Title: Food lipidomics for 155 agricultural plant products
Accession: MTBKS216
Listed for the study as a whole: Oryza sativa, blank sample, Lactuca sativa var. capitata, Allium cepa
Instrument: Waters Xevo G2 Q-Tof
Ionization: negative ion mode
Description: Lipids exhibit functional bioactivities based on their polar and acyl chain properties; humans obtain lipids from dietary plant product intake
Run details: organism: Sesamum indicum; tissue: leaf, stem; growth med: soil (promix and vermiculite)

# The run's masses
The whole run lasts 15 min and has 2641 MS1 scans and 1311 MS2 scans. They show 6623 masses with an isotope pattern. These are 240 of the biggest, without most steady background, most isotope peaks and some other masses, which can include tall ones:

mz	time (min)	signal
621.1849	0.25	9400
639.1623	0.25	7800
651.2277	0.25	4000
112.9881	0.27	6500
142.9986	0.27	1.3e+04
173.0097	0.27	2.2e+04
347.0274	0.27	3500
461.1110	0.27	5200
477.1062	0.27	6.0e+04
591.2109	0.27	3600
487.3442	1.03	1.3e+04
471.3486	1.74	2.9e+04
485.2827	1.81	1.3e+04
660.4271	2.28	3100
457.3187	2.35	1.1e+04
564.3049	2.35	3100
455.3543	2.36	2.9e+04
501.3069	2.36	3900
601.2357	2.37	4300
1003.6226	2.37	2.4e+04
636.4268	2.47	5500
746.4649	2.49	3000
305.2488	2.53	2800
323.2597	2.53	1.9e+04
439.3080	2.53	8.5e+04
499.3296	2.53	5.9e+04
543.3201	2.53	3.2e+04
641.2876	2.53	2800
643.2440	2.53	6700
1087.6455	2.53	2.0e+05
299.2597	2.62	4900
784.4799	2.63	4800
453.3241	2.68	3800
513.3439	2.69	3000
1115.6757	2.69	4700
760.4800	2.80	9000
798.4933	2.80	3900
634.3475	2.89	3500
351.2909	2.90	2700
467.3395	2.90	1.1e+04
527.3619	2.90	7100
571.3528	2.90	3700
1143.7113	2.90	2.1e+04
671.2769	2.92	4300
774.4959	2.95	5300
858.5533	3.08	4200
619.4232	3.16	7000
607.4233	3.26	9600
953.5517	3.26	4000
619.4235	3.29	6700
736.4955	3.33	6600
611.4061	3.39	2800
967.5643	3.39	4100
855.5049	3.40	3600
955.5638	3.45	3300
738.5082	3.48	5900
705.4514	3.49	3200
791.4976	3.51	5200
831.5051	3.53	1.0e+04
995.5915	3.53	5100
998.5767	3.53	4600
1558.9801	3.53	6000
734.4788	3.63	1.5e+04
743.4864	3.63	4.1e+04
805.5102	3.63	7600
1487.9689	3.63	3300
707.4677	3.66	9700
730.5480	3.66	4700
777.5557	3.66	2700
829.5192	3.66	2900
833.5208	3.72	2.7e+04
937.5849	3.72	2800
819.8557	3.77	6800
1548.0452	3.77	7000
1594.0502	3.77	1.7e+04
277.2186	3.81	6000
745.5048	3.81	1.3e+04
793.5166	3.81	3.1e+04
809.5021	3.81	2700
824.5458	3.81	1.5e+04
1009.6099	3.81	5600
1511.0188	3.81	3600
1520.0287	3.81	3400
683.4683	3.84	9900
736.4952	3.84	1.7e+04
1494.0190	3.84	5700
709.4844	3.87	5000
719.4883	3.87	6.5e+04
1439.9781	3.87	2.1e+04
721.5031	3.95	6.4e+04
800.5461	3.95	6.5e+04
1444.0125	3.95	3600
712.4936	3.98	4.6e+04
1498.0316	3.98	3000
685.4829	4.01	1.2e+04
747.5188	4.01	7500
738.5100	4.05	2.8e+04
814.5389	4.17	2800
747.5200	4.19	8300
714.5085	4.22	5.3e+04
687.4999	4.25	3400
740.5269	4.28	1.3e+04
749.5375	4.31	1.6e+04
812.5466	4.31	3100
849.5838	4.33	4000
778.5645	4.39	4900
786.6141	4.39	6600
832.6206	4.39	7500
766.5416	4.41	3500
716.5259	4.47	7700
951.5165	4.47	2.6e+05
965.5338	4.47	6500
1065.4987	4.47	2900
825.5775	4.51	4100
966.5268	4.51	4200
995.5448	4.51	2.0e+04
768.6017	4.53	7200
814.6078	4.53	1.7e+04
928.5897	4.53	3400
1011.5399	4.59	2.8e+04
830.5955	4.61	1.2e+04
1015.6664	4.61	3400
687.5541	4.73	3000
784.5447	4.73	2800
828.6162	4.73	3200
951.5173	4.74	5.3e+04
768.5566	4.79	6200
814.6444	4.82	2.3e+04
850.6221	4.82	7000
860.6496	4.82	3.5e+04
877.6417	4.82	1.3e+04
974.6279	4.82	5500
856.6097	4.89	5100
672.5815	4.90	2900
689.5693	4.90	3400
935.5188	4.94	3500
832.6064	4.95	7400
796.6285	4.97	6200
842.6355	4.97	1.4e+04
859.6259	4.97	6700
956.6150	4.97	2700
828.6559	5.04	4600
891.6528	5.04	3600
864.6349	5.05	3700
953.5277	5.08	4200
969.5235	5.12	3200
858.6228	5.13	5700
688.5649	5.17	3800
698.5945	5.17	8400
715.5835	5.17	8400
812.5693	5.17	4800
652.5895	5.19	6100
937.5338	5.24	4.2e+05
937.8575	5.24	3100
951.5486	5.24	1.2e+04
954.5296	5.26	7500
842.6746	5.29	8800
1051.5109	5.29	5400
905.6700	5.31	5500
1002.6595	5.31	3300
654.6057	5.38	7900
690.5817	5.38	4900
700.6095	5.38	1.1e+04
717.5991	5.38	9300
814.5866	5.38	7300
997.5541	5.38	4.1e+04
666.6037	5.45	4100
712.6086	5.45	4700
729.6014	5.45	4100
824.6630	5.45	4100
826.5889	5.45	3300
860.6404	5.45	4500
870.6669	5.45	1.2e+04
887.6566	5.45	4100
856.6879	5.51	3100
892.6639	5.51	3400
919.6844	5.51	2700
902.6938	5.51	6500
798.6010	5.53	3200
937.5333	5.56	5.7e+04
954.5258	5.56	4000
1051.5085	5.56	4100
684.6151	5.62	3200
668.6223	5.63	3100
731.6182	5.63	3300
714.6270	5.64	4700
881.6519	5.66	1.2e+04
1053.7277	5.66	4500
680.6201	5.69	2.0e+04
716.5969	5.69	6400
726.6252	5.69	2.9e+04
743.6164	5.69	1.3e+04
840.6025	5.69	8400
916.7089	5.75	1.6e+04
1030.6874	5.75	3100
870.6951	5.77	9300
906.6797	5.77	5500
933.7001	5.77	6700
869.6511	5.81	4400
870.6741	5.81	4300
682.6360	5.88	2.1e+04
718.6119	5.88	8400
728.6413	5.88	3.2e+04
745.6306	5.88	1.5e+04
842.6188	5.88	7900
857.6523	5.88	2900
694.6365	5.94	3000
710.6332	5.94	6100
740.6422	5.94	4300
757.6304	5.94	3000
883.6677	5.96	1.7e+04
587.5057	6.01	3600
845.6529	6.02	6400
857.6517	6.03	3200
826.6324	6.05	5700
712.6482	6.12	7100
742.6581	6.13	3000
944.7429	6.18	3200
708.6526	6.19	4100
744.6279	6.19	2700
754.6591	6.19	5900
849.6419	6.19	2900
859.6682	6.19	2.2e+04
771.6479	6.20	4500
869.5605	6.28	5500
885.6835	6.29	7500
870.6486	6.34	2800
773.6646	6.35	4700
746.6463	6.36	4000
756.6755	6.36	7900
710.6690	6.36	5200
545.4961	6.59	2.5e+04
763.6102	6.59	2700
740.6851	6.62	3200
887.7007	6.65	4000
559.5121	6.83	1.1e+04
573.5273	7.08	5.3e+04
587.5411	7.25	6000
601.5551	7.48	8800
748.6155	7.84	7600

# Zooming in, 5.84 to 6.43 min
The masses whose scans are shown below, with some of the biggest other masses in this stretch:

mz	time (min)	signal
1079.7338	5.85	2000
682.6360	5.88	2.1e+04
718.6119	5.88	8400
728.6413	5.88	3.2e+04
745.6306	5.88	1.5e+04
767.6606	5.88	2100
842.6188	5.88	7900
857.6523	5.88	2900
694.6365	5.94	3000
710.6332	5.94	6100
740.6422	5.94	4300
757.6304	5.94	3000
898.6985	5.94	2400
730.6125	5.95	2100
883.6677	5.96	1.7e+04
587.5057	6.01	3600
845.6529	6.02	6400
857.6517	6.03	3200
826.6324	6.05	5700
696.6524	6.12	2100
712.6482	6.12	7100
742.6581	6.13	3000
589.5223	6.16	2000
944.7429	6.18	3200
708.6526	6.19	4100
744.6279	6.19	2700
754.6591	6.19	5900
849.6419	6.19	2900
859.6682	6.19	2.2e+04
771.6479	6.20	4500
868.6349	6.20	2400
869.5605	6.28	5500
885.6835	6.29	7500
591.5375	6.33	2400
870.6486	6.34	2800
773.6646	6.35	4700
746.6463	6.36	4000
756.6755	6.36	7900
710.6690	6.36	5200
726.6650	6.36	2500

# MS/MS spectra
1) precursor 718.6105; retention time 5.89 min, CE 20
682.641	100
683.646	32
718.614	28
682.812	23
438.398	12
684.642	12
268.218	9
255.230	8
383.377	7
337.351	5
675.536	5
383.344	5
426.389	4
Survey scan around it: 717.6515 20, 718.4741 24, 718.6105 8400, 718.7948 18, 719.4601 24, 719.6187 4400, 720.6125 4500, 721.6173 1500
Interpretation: Tentatively the lipid Cer 42:0;O4 (C42H85NO5, [M+Cl]-). This ion alone may not settle the call.
Annotated peaks: 337.351 C23H45O-; 383.344 C25H48Cl-; 426.389 C27H53ClN-; 682.641 C42H84NO5- loss of HCl; 718.614 C42H85ClNO5- precursor

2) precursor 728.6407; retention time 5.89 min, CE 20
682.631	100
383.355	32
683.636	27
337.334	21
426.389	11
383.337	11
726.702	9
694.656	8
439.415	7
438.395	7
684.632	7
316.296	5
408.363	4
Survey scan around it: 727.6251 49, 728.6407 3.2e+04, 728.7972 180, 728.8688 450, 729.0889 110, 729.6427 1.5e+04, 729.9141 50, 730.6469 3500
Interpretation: Comes out with scan 1, and the two masses fit one molecule, C42H85NO5, as [M+Cl]- there and [M+HCOO]- here. Tentative: Cer 42:0;O4 (C42H85NO5, [M+HCOO]-).
Annotated peaks: 383.355 C24H47O3-; 438.395 C27H52NO3-; 682.631 C42H84NO5- loss of CH2O2

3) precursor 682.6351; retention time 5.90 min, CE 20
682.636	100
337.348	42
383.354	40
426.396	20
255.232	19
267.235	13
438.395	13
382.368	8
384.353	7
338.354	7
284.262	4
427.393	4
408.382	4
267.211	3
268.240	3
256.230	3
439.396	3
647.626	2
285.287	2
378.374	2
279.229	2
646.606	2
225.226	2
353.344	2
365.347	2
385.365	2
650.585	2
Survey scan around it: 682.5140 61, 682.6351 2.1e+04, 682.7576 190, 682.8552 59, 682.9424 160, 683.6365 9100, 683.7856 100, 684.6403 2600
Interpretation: Elutes with scan 1, and together they fit one molecule, C42H85NO5, as [M+Cl]- there and [M-H]- here. Tentatively the lipid Cer 42:0;O4 (C42H85NO5, [M-H]-).
Annotated peaks: 255.232 C16H31O2-; 256.230 C15H30NO2-; 267.211 C20H27-; 267.235 C17H31O2-; 284.262 C17H34NO2-; 337.348 C23H45O-; 353.344 C23H45O2-; 378.374 C25H48NO-; 382.368 C24H48NO2-; 383.354 C24H47O3-; 408.382 C26H50NO2-; 426.396 C26H52NO3-; 438.395 C27H52NO3-; 682.636 C42H84NO5- precursor

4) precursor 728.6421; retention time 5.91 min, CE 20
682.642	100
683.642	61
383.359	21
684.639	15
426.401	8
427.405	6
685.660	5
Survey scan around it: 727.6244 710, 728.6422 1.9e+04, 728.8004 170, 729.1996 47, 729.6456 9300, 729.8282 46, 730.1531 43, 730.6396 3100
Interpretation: Elutes with scan 1, and the two masses fit one molecule, C42H85NO5, as [M+Cl]- there and [M+HCOO]- here. So this ion is probably C43H86NO7-.
Annotated peaks: 682.642 C42H84NO5- loss of CH2O2

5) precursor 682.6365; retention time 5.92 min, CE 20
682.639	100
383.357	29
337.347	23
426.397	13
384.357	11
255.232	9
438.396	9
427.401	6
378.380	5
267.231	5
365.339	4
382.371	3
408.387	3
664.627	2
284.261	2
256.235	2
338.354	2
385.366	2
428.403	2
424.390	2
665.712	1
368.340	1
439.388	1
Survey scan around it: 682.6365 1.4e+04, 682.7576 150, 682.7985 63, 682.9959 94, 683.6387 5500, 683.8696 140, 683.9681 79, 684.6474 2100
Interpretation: Comes out with scan 1, and together they fit one molecule, C42H85NO5, as [M+Cl]- there and [M-H]- here. So this ion is probably C42H84NO5-.
Annotated peaks: 255.232 C16H31O2-; 284.261 C17H34NO2-; 337.347 C23H45O-; 382.371 C24H48NO2-; 383.357 C24H47O3-; 385.366 C24H49O3-; 408.387 C26H50NO2-; 426.397 C26H52NO3-; 438.396 C27H52NO3-; 664.627 C42H82NO4- loss of H2O; 682.639 C42H84NO5- precursor

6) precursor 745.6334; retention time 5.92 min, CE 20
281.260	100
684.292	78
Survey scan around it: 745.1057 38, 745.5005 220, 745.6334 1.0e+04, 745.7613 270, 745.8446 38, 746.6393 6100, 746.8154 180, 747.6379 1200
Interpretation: Elutes with scan 1, and the two masses fit one molecule, C42H85NO5, as [M+Cl]- there and [M+NO3]- here. Without that clue: Tentative composition C47H85O6-. A better scan would help confirm this. Some main peaks are unassigned, so the spectrum may be mixed.

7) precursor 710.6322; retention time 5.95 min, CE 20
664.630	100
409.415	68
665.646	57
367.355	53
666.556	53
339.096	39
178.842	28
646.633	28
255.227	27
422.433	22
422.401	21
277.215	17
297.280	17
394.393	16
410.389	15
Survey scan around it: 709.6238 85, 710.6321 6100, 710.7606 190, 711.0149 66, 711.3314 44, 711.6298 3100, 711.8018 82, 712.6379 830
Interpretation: Ion formula C43H84NO6-; adduct and structure open.

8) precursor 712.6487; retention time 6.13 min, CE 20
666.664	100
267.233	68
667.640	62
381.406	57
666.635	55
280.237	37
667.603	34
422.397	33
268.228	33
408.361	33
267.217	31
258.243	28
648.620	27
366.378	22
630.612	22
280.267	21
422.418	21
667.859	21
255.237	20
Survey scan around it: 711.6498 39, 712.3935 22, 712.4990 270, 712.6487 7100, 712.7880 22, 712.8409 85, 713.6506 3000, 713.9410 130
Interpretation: Tentative composition C43H86NO6-.

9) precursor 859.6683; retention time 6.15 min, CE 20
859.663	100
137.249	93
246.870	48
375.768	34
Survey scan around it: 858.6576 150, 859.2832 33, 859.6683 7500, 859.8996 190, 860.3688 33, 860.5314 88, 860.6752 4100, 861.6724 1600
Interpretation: Tentative composition C52H91O9-. A better scan would help confirm this. Some main peaks are unassigned, so the spectrum may be mixed.

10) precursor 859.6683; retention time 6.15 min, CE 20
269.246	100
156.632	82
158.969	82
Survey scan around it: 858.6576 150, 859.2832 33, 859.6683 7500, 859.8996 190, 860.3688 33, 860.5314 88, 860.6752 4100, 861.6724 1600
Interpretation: Tentative composition C52H91O9-. A better scan would help confirm this. Some main peaks are unassigned, so the spectrum may be mixed.

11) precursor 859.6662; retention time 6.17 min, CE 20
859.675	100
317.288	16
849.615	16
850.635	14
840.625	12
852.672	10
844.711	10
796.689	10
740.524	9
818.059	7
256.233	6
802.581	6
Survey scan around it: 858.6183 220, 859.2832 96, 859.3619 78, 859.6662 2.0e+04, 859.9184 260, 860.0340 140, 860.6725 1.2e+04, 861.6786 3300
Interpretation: Tentative composition C52H91O9-. A better scan would help confirm this.

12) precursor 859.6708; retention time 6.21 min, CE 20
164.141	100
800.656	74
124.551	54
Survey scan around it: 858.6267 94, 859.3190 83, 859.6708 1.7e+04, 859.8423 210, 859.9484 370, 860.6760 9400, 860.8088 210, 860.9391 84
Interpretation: Tentative composition C52H91O9-. A better scan would help confirm this.

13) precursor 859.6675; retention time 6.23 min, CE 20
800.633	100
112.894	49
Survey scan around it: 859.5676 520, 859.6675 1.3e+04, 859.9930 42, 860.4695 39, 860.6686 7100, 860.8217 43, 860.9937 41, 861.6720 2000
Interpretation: Tentative composition C52H91O9-. A better scan would help confirm this. Some main peaks are unassigned, so the spectrum may be mixed.

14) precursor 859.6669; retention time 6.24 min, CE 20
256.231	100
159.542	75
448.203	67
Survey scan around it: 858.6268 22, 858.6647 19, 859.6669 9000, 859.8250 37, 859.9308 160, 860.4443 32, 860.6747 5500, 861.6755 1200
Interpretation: Tentative composition C52H91O9-. A better scan would help confirm this. Some main peaks are unassigned, so the spectrum may be mixed.

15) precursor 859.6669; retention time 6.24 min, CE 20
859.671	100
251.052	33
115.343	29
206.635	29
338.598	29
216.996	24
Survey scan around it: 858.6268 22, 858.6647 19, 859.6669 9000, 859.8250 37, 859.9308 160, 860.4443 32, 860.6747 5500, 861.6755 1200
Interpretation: Tentative composition C52H91O9-. A better scan would help confirm this.

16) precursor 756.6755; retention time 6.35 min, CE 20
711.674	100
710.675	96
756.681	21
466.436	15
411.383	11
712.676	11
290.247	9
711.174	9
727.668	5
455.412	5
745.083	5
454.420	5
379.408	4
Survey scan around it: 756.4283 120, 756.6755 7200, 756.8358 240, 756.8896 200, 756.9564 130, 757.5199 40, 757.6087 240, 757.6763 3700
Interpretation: Ion formula C45H90NO7-; adduct and structure open.
Annotated peaks: 411.383 C26H51O3-; 455.412 C28H55O4-; 710.675 C44H88NO5- loss of CH2O2; 756.681 C45H90NO7- precursor

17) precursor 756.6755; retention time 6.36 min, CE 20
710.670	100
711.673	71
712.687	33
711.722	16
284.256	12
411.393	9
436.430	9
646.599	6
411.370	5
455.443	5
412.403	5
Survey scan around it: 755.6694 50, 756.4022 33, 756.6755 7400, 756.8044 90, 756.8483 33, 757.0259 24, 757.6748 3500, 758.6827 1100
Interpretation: Ion formula C45H90NO7-; adduct and structure open.
Annotated peaks: 646.599 C38H80NO6- loss of C7H10O; 710.670 C44H88NO5- loss of CH2O2; 712.687 C44H90NO5- loss of CO2

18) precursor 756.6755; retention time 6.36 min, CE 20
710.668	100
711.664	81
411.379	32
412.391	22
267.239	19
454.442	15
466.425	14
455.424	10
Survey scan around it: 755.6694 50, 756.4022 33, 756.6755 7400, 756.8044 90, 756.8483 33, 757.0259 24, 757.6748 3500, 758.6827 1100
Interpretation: Ion formula C45H90NO7-; adduct and structure open.
Annotated peaks: 466.425 C29H56NO3-; 710.668 C44H88NO5- loss of CH2O2

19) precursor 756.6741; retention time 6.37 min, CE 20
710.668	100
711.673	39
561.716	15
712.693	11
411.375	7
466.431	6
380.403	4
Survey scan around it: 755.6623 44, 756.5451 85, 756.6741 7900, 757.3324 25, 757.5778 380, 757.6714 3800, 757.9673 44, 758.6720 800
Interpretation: Ion formula C45H90NO7-; adduct and structure open.
Annotated peaks: 466.431 C29H56NO3-; 710.668 C44H88NO5- loss of CH2O2

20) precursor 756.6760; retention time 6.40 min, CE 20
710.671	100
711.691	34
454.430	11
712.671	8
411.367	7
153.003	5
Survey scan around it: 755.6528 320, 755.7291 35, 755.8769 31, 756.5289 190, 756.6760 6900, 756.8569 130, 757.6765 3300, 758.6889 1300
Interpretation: Ion formula C45H90NO7-; adduct and structure open. Likely class: Sphingolipids.
Annotated peaks: 411.367 C29H47O-; 454.430 C28H56NO3-; 710.671 C44H88NO5- loss of CH2O2

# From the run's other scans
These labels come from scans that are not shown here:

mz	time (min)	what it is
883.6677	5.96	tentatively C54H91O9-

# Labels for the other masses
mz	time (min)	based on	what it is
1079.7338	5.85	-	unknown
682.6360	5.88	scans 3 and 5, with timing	probably [M-H]- of the molecule that gives 728.6413 (tentatively Cer 42:0;O4 or an isomer)
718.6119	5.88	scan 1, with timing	probably [M+Cl]- of the molecule that gives 728.6413 (tentatively Cer 42:0;O4 or an isomer)
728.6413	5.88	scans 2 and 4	tentatively Cer 42:0;O4 or an isomer, C42H85NO5 [M+HCOO]-
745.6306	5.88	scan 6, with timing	tentatively C47H85O6- (the spectrum may be mixed), though it may just be [M+NO3]- of the molecule that gives 728.6413 (tentatively Cer 42:0;O4 or an isomer)
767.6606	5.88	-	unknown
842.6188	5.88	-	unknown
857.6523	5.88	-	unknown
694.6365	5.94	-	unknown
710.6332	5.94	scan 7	probably C43H84NO6-
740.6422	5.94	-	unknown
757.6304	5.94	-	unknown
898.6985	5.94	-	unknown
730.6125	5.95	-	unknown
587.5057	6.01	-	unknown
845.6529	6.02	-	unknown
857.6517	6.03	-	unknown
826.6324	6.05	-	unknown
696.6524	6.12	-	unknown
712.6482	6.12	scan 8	tentatively C43H86NO6-
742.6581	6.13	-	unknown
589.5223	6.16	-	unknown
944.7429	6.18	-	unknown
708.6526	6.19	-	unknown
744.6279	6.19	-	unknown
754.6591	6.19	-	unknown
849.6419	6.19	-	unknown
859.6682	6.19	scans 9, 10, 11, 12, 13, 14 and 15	tentatively C52H91O9- (the spectrum may be mixed)
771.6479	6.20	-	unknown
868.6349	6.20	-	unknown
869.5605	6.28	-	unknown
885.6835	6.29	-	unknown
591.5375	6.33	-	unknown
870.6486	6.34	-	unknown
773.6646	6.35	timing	probably [M+NO3]- of the molecule that gives 756.6755 (C44H89NO5)
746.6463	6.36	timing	probably [M+Cl]- of the molecule that gives 756.6755 (C44H89NO5)
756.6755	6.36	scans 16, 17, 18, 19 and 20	C45H90NO7-, which with 710.6690, 746.6463 and 773.6646 fits [M+HCOO]- of C44H89NO5
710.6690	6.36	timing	probably [M-H]- of the molecule that gives 756.6755 (C44H89NO5)
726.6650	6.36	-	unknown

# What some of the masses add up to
- At 5.88 min, 3 masses probably come from one molecule, tentatively Cer 42:0;O4 or an isomer (C42H85NO5): 728.6413 [M+HCOO]-, 682.6360 [M-H]- and 718.6119 [M+Cl]-.
- At 6.36 min, 4 masses probably come from one molecule, C44H89NO5: 756.6755 [M+HCOO]-, 710.6690 [M-H]-, 746.6463 [M+Cl]- and 773.6646 [M+NO3]-.